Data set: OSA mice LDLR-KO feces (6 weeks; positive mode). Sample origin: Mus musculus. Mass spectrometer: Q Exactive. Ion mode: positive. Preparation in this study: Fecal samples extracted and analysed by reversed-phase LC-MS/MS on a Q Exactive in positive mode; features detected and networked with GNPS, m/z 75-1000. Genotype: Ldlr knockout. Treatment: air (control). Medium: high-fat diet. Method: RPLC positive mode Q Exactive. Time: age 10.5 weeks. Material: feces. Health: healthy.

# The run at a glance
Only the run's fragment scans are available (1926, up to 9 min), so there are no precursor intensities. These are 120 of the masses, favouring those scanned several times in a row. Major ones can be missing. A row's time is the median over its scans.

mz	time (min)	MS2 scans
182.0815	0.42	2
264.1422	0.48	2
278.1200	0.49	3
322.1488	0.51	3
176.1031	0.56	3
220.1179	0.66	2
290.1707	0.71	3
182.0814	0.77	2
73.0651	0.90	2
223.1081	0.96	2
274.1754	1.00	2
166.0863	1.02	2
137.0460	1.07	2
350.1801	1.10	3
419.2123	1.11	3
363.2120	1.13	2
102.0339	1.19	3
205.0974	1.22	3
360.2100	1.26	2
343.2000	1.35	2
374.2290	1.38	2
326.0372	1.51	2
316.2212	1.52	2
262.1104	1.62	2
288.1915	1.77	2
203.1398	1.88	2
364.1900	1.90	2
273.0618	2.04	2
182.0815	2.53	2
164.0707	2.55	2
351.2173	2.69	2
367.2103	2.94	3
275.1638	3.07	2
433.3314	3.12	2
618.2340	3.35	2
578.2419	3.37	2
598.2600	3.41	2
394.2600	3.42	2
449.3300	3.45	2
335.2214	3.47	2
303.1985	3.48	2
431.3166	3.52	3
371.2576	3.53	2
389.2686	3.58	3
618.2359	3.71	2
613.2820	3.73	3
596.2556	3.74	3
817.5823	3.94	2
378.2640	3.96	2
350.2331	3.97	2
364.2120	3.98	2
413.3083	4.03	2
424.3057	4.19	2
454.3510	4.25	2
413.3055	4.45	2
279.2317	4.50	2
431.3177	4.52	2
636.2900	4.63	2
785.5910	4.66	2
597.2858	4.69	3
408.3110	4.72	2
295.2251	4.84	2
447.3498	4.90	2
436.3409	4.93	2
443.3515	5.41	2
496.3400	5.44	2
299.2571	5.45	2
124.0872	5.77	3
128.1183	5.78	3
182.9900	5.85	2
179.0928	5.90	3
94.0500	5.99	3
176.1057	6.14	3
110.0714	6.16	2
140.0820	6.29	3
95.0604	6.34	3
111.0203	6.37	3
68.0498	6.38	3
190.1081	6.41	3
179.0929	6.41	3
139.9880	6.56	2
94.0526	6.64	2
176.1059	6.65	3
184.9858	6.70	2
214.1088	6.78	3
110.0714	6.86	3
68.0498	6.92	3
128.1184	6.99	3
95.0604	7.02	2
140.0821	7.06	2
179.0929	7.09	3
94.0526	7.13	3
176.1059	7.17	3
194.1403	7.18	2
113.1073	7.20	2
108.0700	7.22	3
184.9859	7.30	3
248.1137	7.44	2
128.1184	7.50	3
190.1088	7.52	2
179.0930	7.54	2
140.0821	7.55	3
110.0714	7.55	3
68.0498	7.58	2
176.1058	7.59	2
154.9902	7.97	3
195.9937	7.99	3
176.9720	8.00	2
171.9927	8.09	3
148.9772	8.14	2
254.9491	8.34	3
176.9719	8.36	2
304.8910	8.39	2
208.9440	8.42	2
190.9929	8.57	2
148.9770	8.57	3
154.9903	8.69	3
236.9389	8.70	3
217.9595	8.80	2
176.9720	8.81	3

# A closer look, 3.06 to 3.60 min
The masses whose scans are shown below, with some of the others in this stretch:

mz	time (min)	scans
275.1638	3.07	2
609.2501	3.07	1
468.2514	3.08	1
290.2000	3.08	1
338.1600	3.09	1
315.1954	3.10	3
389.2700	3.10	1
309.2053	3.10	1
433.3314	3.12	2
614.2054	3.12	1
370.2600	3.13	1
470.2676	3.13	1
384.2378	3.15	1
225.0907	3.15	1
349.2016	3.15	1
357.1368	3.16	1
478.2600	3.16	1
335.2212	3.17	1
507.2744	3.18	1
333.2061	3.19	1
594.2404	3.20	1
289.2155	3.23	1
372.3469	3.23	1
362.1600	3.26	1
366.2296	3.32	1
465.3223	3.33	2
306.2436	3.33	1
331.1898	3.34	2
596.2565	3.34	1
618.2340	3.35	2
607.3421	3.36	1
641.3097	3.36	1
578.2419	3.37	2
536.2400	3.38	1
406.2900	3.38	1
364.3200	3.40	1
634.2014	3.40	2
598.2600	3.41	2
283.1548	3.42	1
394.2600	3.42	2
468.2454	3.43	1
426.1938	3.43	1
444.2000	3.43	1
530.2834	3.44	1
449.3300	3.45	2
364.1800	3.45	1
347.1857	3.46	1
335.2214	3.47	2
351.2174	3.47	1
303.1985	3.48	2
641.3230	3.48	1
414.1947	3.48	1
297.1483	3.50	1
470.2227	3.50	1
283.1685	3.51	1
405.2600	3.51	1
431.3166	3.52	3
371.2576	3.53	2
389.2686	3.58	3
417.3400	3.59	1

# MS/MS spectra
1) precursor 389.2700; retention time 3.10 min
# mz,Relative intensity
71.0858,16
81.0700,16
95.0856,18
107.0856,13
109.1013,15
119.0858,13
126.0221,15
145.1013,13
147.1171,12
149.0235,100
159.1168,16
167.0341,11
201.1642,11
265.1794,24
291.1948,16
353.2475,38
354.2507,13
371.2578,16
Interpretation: Fragments: 353.2475 C24H33O2+, 265.1794 C16H25O3+, 149.0235 C8H5O3+. Ion formula C24H37O4+; adduct and structure open.

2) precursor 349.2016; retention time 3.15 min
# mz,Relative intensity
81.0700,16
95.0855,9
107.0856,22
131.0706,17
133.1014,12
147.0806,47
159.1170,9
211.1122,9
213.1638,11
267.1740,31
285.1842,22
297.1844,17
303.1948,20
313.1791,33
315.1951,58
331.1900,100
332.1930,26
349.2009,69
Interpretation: Assigned ions: 331.1900 C20H27O4+, 313.1791 C20H25O3+, 147.0806 C10H11O+. Ion formula C20H29O5+; adduct and structure open.

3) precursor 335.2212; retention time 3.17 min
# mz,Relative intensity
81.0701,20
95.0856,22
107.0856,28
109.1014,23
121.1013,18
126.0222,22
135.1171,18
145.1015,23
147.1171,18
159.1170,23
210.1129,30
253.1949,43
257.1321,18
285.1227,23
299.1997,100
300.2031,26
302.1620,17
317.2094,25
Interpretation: Assigned ions: 317.2094 C20H29O3+, 299.1997 C20H27O2+, 253.1949 C19H25+, 107.0856 C8H11+. The ion is best explained as C20H31O4+.

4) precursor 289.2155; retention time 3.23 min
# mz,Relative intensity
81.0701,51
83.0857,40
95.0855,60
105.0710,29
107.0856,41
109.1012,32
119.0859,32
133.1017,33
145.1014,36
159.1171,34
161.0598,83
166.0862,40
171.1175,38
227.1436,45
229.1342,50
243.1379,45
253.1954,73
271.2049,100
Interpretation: Assigned ions: 271.2049 C19H27O+, 253.1954 C19H25+, 227.1436 C16H19O+, 161.0598 C10H9O2+, 95.0855 C7H11+, 81.0701 C6H9+. Formula only (level 4): ion C19H29O2+; adduct uncertain.

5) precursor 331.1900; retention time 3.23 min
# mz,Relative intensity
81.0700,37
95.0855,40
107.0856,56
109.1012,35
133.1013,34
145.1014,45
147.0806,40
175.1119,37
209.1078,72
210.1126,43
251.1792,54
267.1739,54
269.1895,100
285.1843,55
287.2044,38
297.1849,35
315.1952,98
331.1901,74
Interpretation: Assigned product ions: 285.1843 C19H25O2+, 269.1895 C19H25O+, 267.1739 C19H23O+, 251.1792 C19H23+, 145.1014 C11H13+, 107.0856 C8H11+. Ion formula C20H27O4+; adduct and structure open.

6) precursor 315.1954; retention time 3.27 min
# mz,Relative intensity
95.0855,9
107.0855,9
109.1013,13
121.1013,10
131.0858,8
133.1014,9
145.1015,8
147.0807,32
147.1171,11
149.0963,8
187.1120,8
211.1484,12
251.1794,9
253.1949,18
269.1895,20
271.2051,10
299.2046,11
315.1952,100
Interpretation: Fragments: 269.1895 C19H25O+, 253.1949 C19H25+, 211.1484 C16H19+, 147.1171 C11H15+, 147.0807 C10H11O+, 109.1013 C8H13+. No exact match. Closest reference: 7-hydroxy-1,4a-dimethyl-9-oxo-7-propan-2-yl-2,3,4,4b,5,6,10,10a-octahydrophenanthrene-1-carboxylic acid, CC(C)C1(O)C=C2C(=O)CC3C(C)(C(=O)O)CCCC3(C)C2CC1 ([M+H-H2O]+ 317.2111), shifted by -2.0157 (-H2). Ion formula C20H27O3+. The link is tentative.

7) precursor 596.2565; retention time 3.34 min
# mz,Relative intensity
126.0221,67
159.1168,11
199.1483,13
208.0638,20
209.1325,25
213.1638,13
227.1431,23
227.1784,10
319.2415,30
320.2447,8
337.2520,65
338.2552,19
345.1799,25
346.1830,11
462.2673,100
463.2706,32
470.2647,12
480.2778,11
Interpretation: Peaks explained: 337.2520 C24H33O+, 126.0221 C2H8NO3S+. [M+H]+ of C26H45NO10S2; a weak lead is 3-Sulfocholyltaurine, CC(CCC(=O)NCCS(=O)(=O)O)C1CCC2C3C(O)CC4CC(OS(=O)(=O)O)CCC4(C)C3CC(O)C12C or something close to it. Class: Steroids and steroid derivatives.
Ranked candidates for C26H45NO10S2 [M+H]+: 3-Sulfocholyltaurine, CC(CCC(=O)NCCS(=O)(=O)O)C1CCC2C3C(O)CC4CC(OS(=O)(=O)O)CCC4(C)C3CC(O)C12C, p=0.40 | CC(CCC(=O)NCCS(=O)(=O)O)C1CCC2C3C(OS(=O)(=O)O)CC4CC(O)CCC4(C)C3CC(O)C12C, p=0.13 | CC(CCC(=O)NCCS(=O)(=O)O)C1CCC2C3C(OS(=O)(=O)O)C(O)C4CC(O)CCC4(C)C3CCC12C, p=0.06 | none of these, p=0.41

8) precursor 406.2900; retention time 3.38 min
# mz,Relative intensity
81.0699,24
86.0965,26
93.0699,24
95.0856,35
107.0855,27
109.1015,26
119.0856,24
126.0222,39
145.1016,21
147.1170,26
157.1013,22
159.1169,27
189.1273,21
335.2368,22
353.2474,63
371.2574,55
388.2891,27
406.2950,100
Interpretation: Small ions: 159.1169 C12H15+, 147.1170 C11H15+, 109.1015 C8H13+, 107.0855 C8H11+, 95.0856 C7H11+.

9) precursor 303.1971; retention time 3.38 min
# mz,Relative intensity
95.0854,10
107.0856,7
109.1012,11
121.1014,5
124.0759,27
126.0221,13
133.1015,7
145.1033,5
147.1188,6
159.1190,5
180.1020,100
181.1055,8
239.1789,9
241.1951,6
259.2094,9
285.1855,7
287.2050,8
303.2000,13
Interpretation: Ion formula C19H27O3+; adduct and structure open. A better scan would help confirm this. Some main peaks are unassigned, so the spectrum may be mixed.

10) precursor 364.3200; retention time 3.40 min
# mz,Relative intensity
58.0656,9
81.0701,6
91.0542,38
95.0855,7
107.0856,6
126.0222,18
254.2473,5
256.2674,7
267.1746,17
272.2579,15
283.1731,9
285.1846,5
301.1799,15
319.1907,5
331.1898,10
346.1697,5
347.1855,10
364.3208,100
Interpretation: Peaks explained: 272.2579 C16H34NO2+, 95.0855 C7H11+, 91.0542 C7H7+, 58.0656 C3H8N+. Ion formula C23H42NO2+; adduct and structure open.

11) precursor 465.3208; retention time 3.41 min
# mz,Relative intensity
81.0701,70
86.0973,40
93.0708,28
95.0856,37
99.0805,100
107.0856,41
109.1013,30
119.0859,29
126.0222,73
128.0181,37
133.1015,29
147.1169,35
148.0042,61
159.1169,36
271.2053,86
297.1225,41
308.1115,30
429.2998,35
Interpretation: Losses from the precursor: 2 H2O to 429.2998. Small ions: 159.1169 C12H15+, 107.0856 C8H11+, 95.0856 C7H11+, 86.0973 C5H12N+, 81.0701 C6H9+. Often a marker: 86.0973 (leucine or isoleucine immonium); isomers are possible.

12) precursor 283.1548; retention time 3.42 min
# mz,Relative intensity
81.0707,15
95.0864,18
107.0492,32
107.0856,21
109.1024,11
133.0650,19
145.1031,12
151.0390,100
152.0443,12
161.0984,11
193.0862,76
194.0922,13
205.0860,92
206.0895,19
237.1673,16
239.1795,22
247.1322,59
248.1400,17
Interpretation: Fragments: 247.1322 C15H19O3+, 205.0860 C12H13O3+, 193.0862 C11H13O3+, 151.0390 C8H7O3+, 107.0856 C8H11+, 107.0492 C7H7O+. C15H23O5+; most likely C15H22O5 as [M+H]+. No structure assigned.

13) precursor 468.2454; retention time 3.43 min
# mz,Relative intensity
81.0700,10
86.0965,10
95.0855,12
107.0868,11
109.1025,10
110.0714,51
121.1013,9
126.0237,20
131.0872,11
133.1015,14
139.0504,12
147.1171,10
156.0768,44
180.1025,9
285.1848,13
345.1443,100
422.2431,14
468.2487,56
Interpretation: Assigned ions: 422.2431 C25H32N3O3+, 345.1443 C18H21N2O5+, 285.1848 C19H25O2+, 156.0768 C6H10N3O2+, 133.1015 C10H13+, 110.0714 C5H8N3+. Ion formula probably C26H34N3O5+.

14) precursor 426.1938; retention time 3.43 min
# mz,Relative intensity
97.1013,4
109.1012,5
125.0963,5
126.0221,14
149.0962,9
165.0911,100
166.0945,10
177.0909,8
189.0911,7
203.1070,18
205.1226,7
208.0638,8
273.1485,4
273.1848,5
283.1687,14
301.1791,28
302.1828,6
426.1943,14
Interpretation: Assigned ions: 301.1791 C19H25O3+, 203.1070 C13H15O2+, 165.0911 C10H13O2+. C21H32NO6S+; most likely C21H31NO6S as [M+H]+. No structure assigned.

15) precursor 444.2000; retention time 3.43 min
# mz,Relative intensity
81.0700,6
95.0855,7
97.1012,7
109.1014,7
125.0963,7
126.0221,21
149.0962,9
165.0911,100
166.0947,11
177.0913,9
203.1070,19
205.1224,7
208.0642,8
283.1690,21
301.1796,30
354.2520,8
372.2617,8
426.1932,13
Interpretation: Small ions: 109.1014 C8H13+, 97.1012 C7H13+, 95.0855 C7H11+, 81.0700 C6H9+.

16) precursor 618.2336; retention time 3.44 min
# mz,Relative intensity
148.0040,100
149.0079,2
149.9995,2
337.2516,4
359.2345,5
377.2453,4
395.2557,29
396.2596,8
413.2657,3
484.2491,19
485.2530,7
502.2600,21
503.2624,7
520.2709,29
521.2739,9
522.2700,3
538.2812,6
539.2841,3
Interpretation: Elutes with scan 7, and the two masses fit one molecule, C26H45NO10S2, as [M+H]+ there and [M+Na]+ here. Fragment formulas: 538.2812 C26H45NNaO7S+, 520.2709 C26H43NNaO6S+. [M+Na]+ of C26H45NO10S2; a weak lead is 3-Sulfocholyltaurine, CC(CCC(=O)NCCS(=O)(=O)O)C1CCC2C3C(O)CC4CC(OS(=O)(=O)O)CCC4(C)C3CC(O)C12C or something close to it.
Ranked candidates for C26H45NO10S2 [M+Na]+: 3-Sulfocholyltaurine, CC(CCC(=O)NCCS(=O)(=O)O)C1CCC2C3C(O)CC4CC(OS(=O)(=O)O)CCC4(C)C3CC(O)C12C, p=0.14 | CC(CCC(=O)NCCS(=O)(=O)O)C1CCC2C3C(OS(=O)(=O)O)CC4CC(O)CCC4(C)C3CC(O)C12C, p=0.09 | CC(CCC(=O)NCCS(=O)(=O)O)C1CCC2C3C(OS(=O)(=O)O)C(O)C4CC(O)CCC4(C)C3CCC12C, p=0.07 | none of these, p=0.70

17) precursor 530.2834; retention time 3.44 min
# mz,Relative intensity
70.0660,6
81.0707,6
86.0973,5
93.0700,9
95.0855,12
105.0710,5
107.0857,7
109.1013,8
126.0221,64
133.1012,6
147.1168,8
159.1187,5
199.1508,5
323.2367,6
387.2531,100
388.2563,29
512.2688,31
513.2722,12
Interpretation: Ion formula probably C26H44NO8S+.

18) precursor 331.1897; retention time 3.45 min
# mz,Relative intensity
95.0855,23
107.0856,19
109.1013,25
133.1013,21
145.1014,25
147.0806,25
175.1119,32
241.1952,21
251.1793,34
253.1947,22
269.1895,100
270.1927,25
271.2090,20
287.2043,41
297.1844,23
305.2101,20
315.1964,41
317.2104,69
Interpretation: Assigned ions: 269.1895 C19H25O+, 251.1793 C19H23+. Ion formula probably C20H27O4+.

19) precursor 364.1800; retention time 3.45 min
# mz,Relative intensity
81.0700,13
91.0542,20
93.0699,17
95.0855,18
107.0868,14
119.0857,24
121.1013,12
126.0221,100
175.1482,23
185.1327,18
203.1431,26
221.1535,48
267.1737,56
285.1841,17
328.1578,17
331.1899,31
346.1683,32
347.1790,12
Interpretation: Losses from the precursor: H2O to 346.1683, 2 H2O to 328.1578. Assigned ions: 346.1683 C16H28NO5S+, 221.1535 C14H21O2+, 126.0221 C2H8NO3S+. A weak lead: FA 14:2;O2 amide of taurine, C16H29NO6S, [M+H]+.

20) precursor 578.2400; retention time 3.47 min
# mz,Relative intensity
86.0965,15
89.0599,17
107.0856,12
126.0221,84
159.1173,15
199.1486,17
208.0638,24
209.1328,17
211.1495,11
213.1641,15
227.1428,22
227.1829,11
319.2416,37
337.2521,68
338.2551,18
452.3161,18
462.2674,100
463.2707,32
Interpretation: Appears at about the same time as scan 7, and the two masses fit one molecule, C26H45NO10S2, as [M+H]+ there and [M+H-H2O]+ here. Peaks explained: 337.2521 C24H33O+, 319.2416 C24H31+, 208.0638 C7H14NO4S+, 126.0221 C2H8NO3S+. [M+H-H2O]+ of C26H45NO10S2; a weak lead is 3-Sulfocholyltaurine, CC(CCC(=O)NCCS(=O)(=O)O)C1CCC2C3C(O)CC4CC(OS(=O)(=O)O)CCC4(C)C3CC(O)C12C or something close to it. Class: Steroids and steroid derivatives.
Ranked candidates: 3-Sulfocholyltaurine, CC(CCC(=O)NCCS(=O)(=O)O)C1CCC2C3C(O)CC4CC(OS(=O)(=O)O)CCC4(C)C3CC(O)C12C as [M+H-H2O]+, p=0.20 | CC(CCC(=O)NCCS(=O)(=O)O)C1CCC2C3C(OS(=O)(=O)O)CC4CC(O)CCC4(C)C3CC(O)C12C as [M+H-H2O]+, p=0.07 | CC(CCC(=O)NCCS(=O)(=O)O)C1CCC2C3C(O)C=C4CC(OS(=O)(=O)O)CCC4(C)C3CCC12C as [M+H]+, p=0.06 | none of these, p=0.67

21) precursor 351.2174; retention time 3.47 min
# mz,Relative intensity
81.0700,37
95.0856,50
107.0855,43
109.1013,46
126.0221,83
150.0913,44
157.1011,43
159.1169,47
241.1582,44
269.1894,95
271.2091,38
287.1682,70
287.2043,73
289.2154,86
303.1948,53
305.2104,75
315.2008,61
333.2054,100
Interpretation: Losses from the precursor: H2O to 333.2054, CH2O2 to 305.2104. Small ions: 159.1169 C12H15+, 157.1011 C12H13+, 109.1013 C8H13+, 107.0855 C8H11+, 95.0856 C7H11+. Tentative formulas, best first: C21H27N4O+ 0.38. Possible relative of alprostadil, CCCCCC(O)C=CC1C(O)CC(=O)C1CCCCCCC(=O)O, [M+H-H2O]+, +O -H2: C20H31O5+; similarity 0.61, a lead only.

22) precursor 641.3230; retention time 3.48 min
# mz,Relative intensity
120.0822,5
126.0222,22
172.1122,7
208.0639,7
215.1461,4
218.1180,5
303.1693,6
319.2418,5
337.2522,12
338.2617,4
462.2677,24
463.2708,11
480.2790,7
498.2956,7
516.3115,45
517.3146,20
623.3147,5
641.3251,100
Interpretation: Losses from the precursor: H2O to 623.3147. Small ions: 172.1122 C12H14N+. Tentative formulas, best first: C28H54N2O10PS+ 0.21.

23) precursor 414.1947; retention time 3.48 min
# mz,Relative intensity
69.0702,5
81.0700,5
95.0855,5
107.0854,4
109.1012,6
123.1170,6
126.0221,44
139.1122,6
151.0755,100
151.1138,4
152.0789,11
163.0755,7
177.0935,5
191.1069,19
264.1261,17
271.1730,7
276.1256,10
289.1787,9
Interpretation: C20H32NO6S+; most likely C20H31NO6S as [M+H]+. No structure assigned. Class: Benzopyrans.
Ranked candidates for C20H31NO6S [M+H]+: Cc1c(O)cc2c(c1C)OC(C)(CCCC(C)C(=O)NCCS(=O)(=O)O)CC2 (in silico), p=0.19 | none of these, p=0.81

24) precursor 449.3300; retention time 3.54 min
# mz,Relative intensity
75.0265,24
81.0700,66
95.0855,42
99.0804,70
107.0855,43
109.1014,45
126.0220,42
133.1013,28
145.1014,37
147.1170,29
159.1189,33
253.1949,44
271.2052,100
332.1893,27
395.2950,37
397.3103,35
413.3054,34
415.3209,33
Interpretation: Ion formula C27H45O5+; adduct and structure open.

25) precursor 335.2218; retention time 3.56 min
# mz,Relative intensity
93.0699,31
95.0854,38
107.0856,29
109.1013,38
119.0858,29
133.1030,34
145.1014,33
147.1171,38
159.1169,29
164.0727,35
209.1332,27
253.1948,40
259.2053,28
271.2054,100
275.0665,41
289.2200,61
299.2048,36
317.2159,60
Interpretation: Peaks explained: 271.2054 C19H27O+, 253.1948 C19H25+, 147.1171 C11H15+, 95.0854 C7H11+. Ion formula C20H31O4+; adduct and structure open.

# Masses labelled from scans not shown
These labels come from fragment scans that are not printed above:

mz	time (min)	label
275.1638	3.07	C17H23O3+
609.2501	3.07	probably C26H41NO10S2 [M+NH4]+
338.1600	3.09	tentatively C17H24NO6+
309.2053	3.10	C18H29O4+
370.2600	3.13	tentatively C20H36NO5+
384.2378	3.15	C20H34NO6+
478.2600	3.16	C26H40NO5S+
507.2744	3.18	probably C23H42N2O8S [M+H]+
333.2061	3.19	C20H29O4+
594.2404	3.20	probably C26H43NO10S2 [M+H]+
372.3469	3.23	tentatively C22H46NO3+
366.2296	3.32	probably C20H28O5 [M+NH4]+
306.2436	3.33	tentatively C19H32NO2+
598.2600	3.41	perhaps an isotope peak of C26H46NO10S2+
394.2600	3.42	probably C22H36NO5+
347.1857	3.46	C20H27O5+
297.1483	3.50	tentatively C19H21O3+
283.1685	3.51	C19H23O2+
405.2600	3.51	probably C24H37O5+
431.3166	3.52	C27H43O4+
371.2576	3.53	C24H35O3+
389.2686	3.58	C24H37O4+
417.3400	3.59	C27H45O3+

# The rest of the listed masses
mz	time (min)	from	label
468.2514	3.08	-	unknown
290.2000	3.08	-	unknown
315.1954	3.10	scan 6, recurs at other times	C20H27O3+ (perhaps background, or a peak's tail)
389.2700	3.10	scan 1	C24H37O4+
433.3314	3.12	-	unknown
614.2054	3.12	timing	probably [M+Na]+ of the molecule that gives 609.2501 (C26H41NO10S2)
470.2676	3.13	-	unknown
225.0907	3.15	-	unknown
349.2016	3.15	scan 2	C20H29O5+
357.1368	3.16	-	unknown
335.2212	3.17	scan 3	C20H31O4+
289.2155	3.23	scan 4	C19H29O2+
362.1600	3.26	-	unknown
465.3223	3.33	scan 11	unknown
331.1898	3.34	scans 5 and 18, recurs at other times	C20H27O4+ (perhaps background, or a peak's tail)
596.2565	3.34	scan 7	tentatively 3-Sulfocholyltaurine or an isomer, C26H45NO10S2 [M+H]+
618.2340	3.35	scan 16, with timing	probably [M+Na]+ of the molecule that gives 596.2565 (tentatively 3-Sulfocholyltaurine or an isomer)
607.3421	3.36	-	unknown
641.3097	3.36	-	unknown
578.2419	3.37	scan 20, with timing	probably [M+H-H2O]+ of the molecule that gives 596.2565 (tentatively 3-Sulfocholyltaurine or an isomer)
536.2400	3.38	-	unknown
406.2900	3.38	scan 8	unknown
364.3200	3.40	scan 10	probably C23H42NO2+
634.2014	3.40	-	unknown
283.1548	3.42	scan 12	probably C15H22O5 [M+H]+
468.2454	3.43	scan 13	tentatively C26H34N3O5+
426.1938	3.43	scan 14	probably C21H31NO6S [M+H]+
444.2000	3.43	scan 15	unknown
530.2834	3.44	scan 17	tentatively C26H44NO8S+
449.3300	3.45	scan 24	C27H45O5+
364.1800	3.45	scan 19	tentatively FA 14:2;O2 amide of taurine, C16H29NO6S [M+H]+
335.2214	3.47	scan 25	C20H31O4+
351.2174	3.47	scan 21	unknown
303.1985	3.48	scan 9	probably C19H27O3+ (the spectrum may be mixed)
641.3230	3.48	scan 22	unknown
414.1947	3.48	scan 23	probably C20H31NO6S [M+H]+
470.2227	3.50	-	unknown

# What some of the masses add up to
- At 3.07 min, 2 masses probably come from one molecule, C26H41NO10S2: 609.2501 [M+NH4]+ and 614.2054 [M+Na]+.
- At 3.34 min, 3 masses probably come from one molecule, tentatively 3-Sulfocholyltaurine or an isomer (C26H45NO10S2): 596.2565 [M+H]+, 618.2340 [M+Na]+ and 578.2419 [M+H-H2O]+.